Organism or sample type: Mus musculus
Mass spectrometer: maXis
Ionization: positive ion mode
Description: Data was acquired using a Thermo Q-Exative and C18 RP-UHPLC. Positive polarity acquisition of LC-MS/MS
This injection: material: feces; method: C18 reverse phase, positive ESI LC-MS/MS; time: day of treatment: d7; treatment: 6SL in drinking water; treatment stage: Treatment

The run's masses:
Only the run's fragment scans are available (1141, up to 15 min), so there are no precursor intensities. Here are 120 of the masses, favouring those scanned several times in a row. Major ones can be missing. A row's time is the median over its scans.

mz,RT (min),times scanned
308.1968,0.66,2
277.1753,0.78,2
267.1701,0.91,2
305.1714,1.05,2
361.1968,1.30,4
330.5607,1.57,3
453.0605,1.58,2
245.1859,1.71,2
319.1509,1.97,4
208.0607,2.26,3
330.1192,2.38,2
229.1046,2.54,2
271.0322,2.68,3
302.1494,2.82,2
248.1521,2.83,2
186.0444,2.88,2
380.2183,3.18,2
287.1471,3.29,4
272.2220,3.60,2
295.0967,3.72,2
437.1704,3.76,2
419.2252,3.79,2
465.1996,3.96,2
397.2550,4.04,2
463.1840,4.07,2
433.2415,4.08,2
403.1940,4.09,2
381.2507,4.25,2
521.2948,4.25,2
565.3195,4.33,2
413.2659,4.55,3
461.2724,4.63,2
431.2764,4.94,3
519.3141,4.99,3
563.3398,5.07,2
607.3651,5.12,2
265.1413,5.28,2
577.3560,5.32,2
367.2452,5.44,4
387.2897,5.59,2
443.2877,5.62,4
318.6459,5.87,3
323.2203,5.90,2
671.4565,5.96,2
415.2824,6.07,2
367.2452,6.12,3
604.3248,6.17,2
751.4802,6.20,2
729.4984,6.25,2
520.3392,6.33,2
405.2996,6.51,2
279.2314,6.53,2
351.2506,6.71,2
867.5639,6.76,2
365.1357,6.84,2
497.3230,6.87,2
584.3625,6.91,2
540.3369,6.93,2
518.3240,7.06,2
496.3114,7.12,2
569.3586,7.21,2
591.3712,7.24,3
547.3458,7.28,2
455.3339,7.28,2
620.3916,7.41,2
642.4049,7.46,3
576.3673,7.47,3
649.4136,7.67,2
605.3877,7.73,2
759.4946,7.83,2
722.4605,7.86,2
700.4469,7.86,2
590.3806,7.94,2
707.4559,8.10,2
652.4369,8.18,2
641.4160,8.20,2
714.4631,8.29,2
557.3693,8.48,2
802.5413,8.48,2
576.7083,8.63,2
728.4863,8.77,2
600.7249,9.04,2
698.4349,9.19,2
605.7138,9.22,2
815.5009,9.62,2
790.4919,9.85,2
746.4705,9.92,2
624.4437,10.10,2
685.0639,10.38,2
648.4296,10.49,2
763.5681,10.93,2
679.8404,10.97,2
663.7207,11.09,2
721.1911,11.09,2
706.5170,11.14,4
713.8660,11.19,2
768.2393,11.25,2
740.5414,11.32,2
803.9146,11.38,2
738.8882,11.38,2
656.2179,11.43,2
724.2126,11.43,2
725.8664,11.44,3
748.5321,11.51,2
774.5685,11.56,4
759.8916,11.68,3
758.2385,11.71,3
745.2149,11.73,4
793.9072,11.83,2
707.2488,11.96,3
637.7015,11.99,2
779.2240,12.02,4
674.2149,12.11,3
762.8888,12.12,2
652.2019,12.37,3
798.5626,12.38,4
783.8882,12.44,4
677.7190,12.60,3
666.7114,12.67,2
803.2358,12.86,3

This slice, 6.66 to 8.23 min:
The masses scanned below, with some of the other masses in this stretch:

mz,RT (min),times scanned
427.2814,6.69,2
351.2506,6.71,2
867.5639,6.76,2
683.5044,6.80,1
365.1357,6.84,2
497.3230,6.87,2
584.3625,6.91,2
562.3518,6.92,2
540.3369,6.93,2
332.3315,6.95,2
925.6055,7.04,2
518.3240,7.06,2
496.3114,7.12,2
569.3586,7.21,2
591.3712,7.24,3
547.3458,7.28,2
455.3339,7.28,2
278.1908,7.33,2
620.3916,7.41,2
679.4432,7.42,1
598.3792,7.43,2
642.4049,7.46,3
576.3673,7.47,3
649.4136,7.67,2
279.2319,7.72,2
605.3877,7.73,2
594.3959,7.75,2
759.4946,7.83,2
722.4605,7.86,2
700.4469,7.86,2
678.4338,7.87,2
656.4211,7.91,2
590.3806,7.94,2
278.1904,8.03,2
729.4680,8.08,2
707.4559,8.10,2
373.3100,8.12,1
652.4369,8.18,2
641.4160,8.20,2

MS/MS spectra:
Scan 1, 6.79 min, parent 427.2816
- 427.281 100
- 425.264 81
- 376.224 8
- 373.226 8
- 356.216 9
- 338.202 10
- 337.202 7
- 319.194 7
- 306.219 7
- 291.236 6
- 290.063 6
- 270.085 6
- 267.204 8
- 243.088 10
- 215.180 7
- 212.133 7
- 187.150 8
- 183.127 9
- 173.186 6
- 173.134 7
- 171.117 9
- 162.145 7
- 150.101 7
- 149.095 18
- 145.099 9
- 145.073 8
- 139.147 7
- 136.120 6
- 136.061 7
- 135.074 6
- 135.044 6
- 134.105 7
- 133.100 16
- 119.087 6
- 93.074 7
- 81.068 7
Ion formula C25H40NaO4+; adduct and structure open. Another ion of the same compound would help confirm this.

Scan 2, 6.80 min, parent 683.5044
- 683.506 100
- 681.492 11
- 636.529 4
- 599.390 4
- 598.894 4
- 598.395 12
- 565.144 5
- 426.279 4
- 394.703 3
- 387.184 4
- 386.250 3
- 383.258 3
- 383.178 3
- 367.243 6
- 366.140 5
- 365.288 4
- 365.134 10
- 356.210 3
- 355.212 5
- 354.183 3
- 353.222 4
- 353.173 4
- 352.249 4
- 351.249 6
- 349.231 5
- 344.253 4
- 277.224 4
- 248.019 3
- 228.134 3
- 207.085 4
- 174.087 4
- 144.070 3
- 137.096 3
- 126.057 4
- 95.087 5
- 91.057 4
Low-mass fragments fit 95.087 C7H11+.

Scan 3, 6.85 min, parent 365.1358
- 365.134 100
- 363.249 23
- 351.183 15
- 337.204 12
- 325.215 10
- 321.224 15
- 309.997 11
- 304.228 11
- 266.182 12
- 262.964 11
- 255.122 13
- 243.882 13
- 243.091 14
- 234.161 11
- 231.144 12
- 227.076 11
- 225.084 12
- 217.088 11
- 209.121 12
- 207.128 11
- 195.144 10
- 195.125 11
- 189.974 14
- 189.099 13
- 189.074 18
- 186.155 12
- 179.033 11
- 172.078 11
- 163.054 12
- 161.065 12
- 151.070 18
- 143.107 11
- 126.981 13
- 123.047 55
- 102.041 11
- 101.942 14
Low-mass fragments fit 143.107 C8H15O2+.

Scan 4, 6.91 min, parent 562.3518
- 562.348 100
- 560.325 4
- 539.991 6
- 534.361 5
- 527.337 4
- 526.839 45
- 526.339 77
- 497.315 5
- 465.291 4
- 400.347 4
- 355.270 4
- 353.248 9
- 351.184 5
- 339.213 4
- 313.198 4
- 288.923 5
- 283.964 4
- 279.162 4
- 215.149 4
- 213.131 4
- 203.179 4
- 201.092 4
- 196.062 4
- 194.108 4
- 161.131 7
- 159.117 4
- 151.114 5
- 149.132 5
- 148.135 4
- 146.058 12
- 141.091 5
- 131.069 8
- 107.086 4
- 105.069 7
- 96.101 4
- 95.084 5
Low-mass fragments fit 159.117 C12H15+, 107.086 C8H11+.

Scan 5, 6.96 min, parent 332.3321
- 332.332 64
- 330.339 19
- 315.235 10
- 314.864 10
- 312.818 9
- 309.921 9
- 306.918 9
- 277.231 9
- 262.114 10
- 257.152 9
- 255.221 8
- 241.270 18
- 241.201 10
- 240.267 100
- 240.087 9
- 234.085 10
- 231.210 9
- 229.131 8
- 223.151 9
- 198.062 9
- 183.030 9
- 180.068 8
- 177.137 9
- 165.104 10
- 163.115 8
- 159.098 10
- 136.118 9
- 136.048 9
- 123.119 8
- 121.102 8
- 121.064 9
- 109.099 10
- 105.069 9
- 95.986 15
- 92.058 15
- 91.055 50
Tentatively Benzyl-dimethyl-tetradecylammonium, CCCCCCCCCCCCCC[N+](C)(C)Cc1ccccc1 or a related isomer (C23H42N, [M]+). Likely class: Benzene and substituted derivatives.
Assigned peaks: 332.332 precursor; 240.267 C16H34N+ (C7H8 lost); 231.210 C17H27+; 105.069 C8H9+; 91.055 C7H7+

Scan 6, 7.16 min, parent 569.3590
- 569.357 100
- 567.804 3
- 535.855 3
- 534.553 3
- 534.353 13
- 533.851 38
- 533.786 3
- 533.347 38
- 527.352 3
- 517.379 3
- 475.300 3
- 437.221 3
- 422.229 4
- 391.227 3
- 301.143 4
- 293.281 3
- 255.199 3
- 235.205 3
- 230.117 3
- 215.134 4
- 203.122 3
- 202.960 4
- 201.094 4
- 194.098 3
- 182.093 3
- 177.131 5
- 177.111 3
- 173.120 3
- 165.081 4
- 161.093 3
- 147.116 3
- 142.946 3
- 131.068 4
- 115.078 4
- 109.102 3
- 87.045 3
Low-mass fragments fit 109.102 C8H13+, 87.045 C4H7O2+.

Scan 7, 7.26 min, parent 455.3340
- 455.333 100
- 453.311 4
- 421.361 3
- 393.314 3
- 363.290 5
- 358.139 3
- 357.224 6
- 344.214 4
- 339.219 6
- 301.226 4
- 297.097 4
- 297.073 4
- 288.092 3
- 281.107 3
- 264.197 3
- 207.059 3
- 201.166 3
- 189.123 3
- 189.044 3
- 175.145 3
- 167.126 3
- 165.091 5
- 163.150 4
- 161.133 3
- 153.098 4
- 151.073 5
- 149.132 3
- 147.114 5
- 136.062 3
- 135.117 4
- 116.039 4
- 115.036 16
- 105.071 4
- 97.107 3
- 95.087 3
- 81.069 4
Best ion formula, uncertain: C24H48NaO6+.

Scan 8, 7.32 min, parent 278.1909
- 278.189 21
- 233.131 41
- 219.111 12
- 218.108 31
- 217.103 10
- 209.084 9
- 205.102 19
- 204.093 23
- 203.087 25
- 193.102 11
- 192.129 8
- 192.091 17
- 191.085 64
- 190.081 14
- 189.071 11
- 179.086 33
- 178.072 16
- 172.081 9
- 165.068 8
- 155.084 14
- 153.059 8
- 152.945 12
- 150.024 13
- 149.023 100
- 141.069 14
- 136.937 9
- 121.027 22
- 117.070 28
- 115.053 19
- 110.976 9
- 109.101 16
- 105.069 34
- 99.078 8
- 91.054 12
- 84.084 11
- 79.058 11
Ion formula C20H24N+; adduct and structure open.
Assigned peaks: 278.189 precursor; 233.131 C18H17+ (C2H7N lost); 218.108 C17H14+•; 205.102 C16H13+ (C4H11N lost); 204.093 C16H12+•; 193.102 C15H13+ (C5H11N lost); 191.085 C15H11+ (C5H13N lost); 179.086 C14H11+ (C6H13N lost); 155.084 C12H11+; 141.069 C11H9+; 117.070 C9H9+; 115.053 C9H7+; 109.101 C8H13+; 105.069 C8H9+; 91.054 C7H7+

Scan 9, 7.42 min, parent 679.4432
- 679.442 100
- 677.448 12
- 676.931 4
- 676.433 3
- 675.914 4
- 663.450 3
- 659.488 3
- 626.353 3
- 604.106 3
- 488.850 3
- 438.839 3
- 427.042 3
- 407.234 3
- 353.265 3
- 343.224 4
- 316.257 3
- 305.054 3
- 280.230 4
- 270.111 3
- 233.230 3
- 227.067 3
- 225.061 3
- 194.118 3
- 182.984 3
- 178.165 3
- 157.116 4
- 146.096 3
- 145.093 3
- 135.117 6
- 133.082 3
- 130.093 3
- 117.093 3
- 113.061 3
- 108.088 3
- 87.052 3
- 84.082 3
Low-mass fragments fit 135.117 C10H15+, 113.061 C6H9O2+.

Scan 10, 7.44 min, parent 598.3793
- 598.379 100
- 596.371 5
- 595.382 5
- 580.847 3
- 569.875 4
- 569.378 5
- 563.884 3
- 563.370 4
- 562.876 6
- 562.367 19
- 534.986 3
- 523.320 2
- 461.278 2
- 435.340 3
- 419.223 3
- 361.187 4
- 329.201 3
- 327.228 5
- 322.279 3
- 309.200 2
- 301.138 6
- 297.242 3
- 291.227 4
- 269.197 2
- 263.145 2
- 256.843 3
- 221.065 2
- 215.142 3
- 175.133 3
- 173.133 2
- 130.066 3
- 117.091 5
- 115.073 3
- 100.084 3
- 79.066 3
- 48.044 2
Low-mass fragments fit 173.133 C13H17+, 130.066 C9H8N+.

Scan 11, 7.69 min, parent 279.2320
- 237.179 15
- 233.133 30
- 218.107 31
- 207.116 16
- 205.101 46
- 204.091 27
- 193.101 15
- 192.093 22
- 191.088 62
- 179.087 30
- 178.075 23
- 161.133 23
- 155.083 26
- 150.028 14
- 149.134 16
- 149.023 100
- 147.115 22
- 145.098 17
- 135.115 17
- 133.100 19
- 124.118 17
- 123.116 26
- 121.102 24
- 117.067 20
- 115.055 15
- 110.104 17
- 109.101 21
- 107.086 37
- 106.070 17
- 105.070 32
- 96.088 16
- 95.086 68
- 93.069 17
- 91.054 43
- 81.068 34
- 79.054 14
Ion formula C18H31O2+; adduct and structure open. Much of the strong signal is not assigned to this ion.

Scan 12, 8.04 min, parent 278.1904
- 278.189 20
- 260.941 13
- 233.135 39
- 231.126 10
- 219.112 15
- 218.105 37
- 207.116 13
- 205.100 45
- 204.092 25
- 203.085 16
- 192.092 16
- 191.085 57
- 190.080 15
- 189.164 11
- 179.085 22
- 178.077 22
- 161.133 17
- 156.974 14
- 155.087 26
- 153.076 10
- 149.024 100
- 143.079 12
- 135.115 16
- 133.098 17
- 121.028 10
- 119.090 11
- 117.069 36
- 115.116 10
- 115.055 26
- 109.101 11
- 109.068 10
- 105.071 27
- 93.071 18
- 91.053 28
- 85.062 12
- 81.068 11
Ion formula C20H24N+; adduct and structure open.

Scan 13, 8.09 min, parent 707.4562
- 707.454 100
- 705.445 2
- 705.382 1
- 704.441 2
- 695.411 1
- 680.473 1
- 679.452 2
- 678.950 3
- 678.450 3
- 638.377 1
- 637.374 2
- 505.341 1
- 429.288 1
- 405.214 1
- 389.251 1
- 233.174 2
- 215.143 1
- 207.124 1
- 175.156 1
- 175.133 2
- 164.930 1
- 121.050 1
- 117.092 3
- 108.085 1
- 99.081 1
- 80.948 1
Low-mass fragments fit 117.092 C6H13O2+, 99.081 C6H11O+.

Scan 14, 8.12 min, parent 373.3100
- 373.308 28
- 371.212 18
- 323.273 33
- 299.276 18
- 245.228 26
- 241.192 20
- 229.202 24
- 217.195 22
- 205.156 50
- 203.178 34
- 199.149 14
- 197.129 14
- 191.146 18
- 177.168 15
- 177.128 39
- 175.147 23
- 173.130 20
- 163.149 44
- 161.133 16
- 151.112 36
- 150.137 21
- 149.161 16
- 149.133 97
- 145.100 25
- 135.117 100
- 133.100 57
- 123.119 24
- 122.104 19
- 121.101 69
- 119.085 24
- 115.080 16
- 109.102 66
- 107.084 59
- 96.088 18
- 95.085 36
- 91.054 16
Ion formula C25H41O2+; adduct and structure open. Likely class: Steroids and steroid derivatives.
Assigned peaks: 373.308 precursor; 323.273 C24H35+; 245.228 C18H29+; 217.195 C16H25+; 203.178 C15H23+; 199.149 C15H19+; 177.128 C12H17O+; 175.147 C13H19+; 163.149 C12H19+; 161.133 C12H17+; 151.112 C10H15O+; 149.133 C11H17+; 145.100 C11H13+; 135.117 C10H15+; 133.100 C10H13+; 121.101 C9H13+; 119.085 C9H11+; 109.102 C8H13+; 95.085 C7H11+; 91.054 C7H7+
Possible structures (probability): COC(=O)CCC(C)C1CCC2C3CCC4CC(O)CCC4(C)C3CCC12C as [M+H-H2O]+ (29%); COC(=O)CCC(C)C1CCC2C3CCC4CCCCC4(C)C3=CCC12C as [M+H]+ (25%); other (46%)

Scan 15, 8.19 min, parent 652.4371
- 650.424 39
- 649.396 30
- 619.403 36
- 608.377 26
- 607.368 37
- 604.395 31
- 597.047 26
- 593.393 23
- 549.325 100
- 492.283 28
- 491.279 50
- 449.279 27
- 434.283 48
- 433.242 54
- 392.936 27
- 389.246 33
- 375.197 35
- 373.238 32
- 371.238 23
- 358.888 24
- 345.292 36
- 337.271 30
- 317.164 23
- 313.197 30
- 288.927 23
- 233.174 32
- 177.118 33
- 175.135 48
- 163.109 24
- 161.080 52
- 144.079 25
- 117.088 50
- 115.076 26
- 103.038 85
Low-mass fragments fit 115.076 C6H11O2+, 103.038 C4H7O3+.

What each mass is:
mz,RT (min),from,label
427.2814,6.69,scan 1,probably C25H40NaO4+
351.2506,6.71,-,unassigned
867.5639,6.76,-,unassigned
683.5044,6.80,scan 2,unassigned
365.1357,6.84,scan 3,unassigned
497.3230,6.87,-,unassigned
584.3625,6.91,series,"likely an ethoxylated polymer, in a series with steps of C2H4O"
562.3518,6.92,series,"likely an ethoxylated polymer, in a series with steps of C2H4O"
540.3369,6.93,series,"likely an ethoxylated polymer, in a series with steps of C2H4O"
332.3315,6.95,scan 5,"tentatively Benzyl-dimethyl-tetradecylammonium or an isomer, C23H42N [M]+, usually a lab contaminant"
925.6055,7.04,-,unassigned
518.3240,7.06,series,"likely an ethoxylated polymer, in a series with steps of C2H4O"
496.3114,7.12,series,"likely an ethoxylated polymer, in a series with steps of C2H4O"
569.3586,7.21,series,"likely an ethoxylated polymer, in a series with steps of C2H4O"
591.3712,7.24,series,"likely an ethoxylated polymer, in a series with steps of C2H4O"
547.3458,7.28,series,"likely an ethoxylated polymer, in a series with steps of C2H4O"
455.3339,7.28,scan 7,tentatively C24H48NaO6+
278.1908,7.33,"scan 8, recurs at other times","C20H24N+ (perhaps background, or a peak's tail)"
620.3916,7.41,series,"likely an ethoxylated polymer, in a series with steps of C2H4O"
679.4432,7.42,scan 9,unassigned
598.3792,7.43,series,"likely an ethoxylated polymer, in a series with steps of C2H4O"
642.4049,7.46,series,"likely an ethoxylated polymer, in a series with steps of C2H4O"
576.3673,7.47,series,"likely an ethoxylated polymer, in a series with steps of C2H4O"
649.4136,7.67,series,"likely an ethoxylated polymer, in a series with steps of C2H4O"
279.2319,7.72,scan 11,probably C18H31O2+ (the spectrum may be mixed)
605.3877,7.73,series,"likely an ethoxylated polymer, in a series with steps of C2H4O"
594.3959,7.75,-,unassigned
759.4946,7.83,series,"likely an ethoxylated polymer, in a series with steps of C2H4O"
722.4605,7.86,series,"likely an ethoxylated polymer, in a series with steps of C2H4O"
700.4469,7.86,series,"likely an ethoxylated polymer, in a series with steps of C2H4O"
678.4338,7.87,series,"likely an ethoxylated polymer, in a series with steps of C2H4O"
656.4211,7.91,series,"likely an ethoxylated polymer, in a series with steps of C2H4O"
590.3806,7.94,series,"likely an ethoxylated polymer, in a series with steps of C2H4O"
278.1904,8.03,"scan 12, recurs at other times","probably C20H24N+ (perhaps background, or a peak's tail)"
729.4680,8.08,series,"likely an ethoxylated polymer, in a series with steps of C2H4O"
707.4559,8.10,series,"likely an ethoxylated polymer, in a series with steps of C2H4O"
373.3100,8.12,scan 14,C25H41O2+
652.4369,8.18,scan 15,unassigned
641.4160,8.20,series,"likely an ethoxylated polymer, in a series with steps of C2H4O"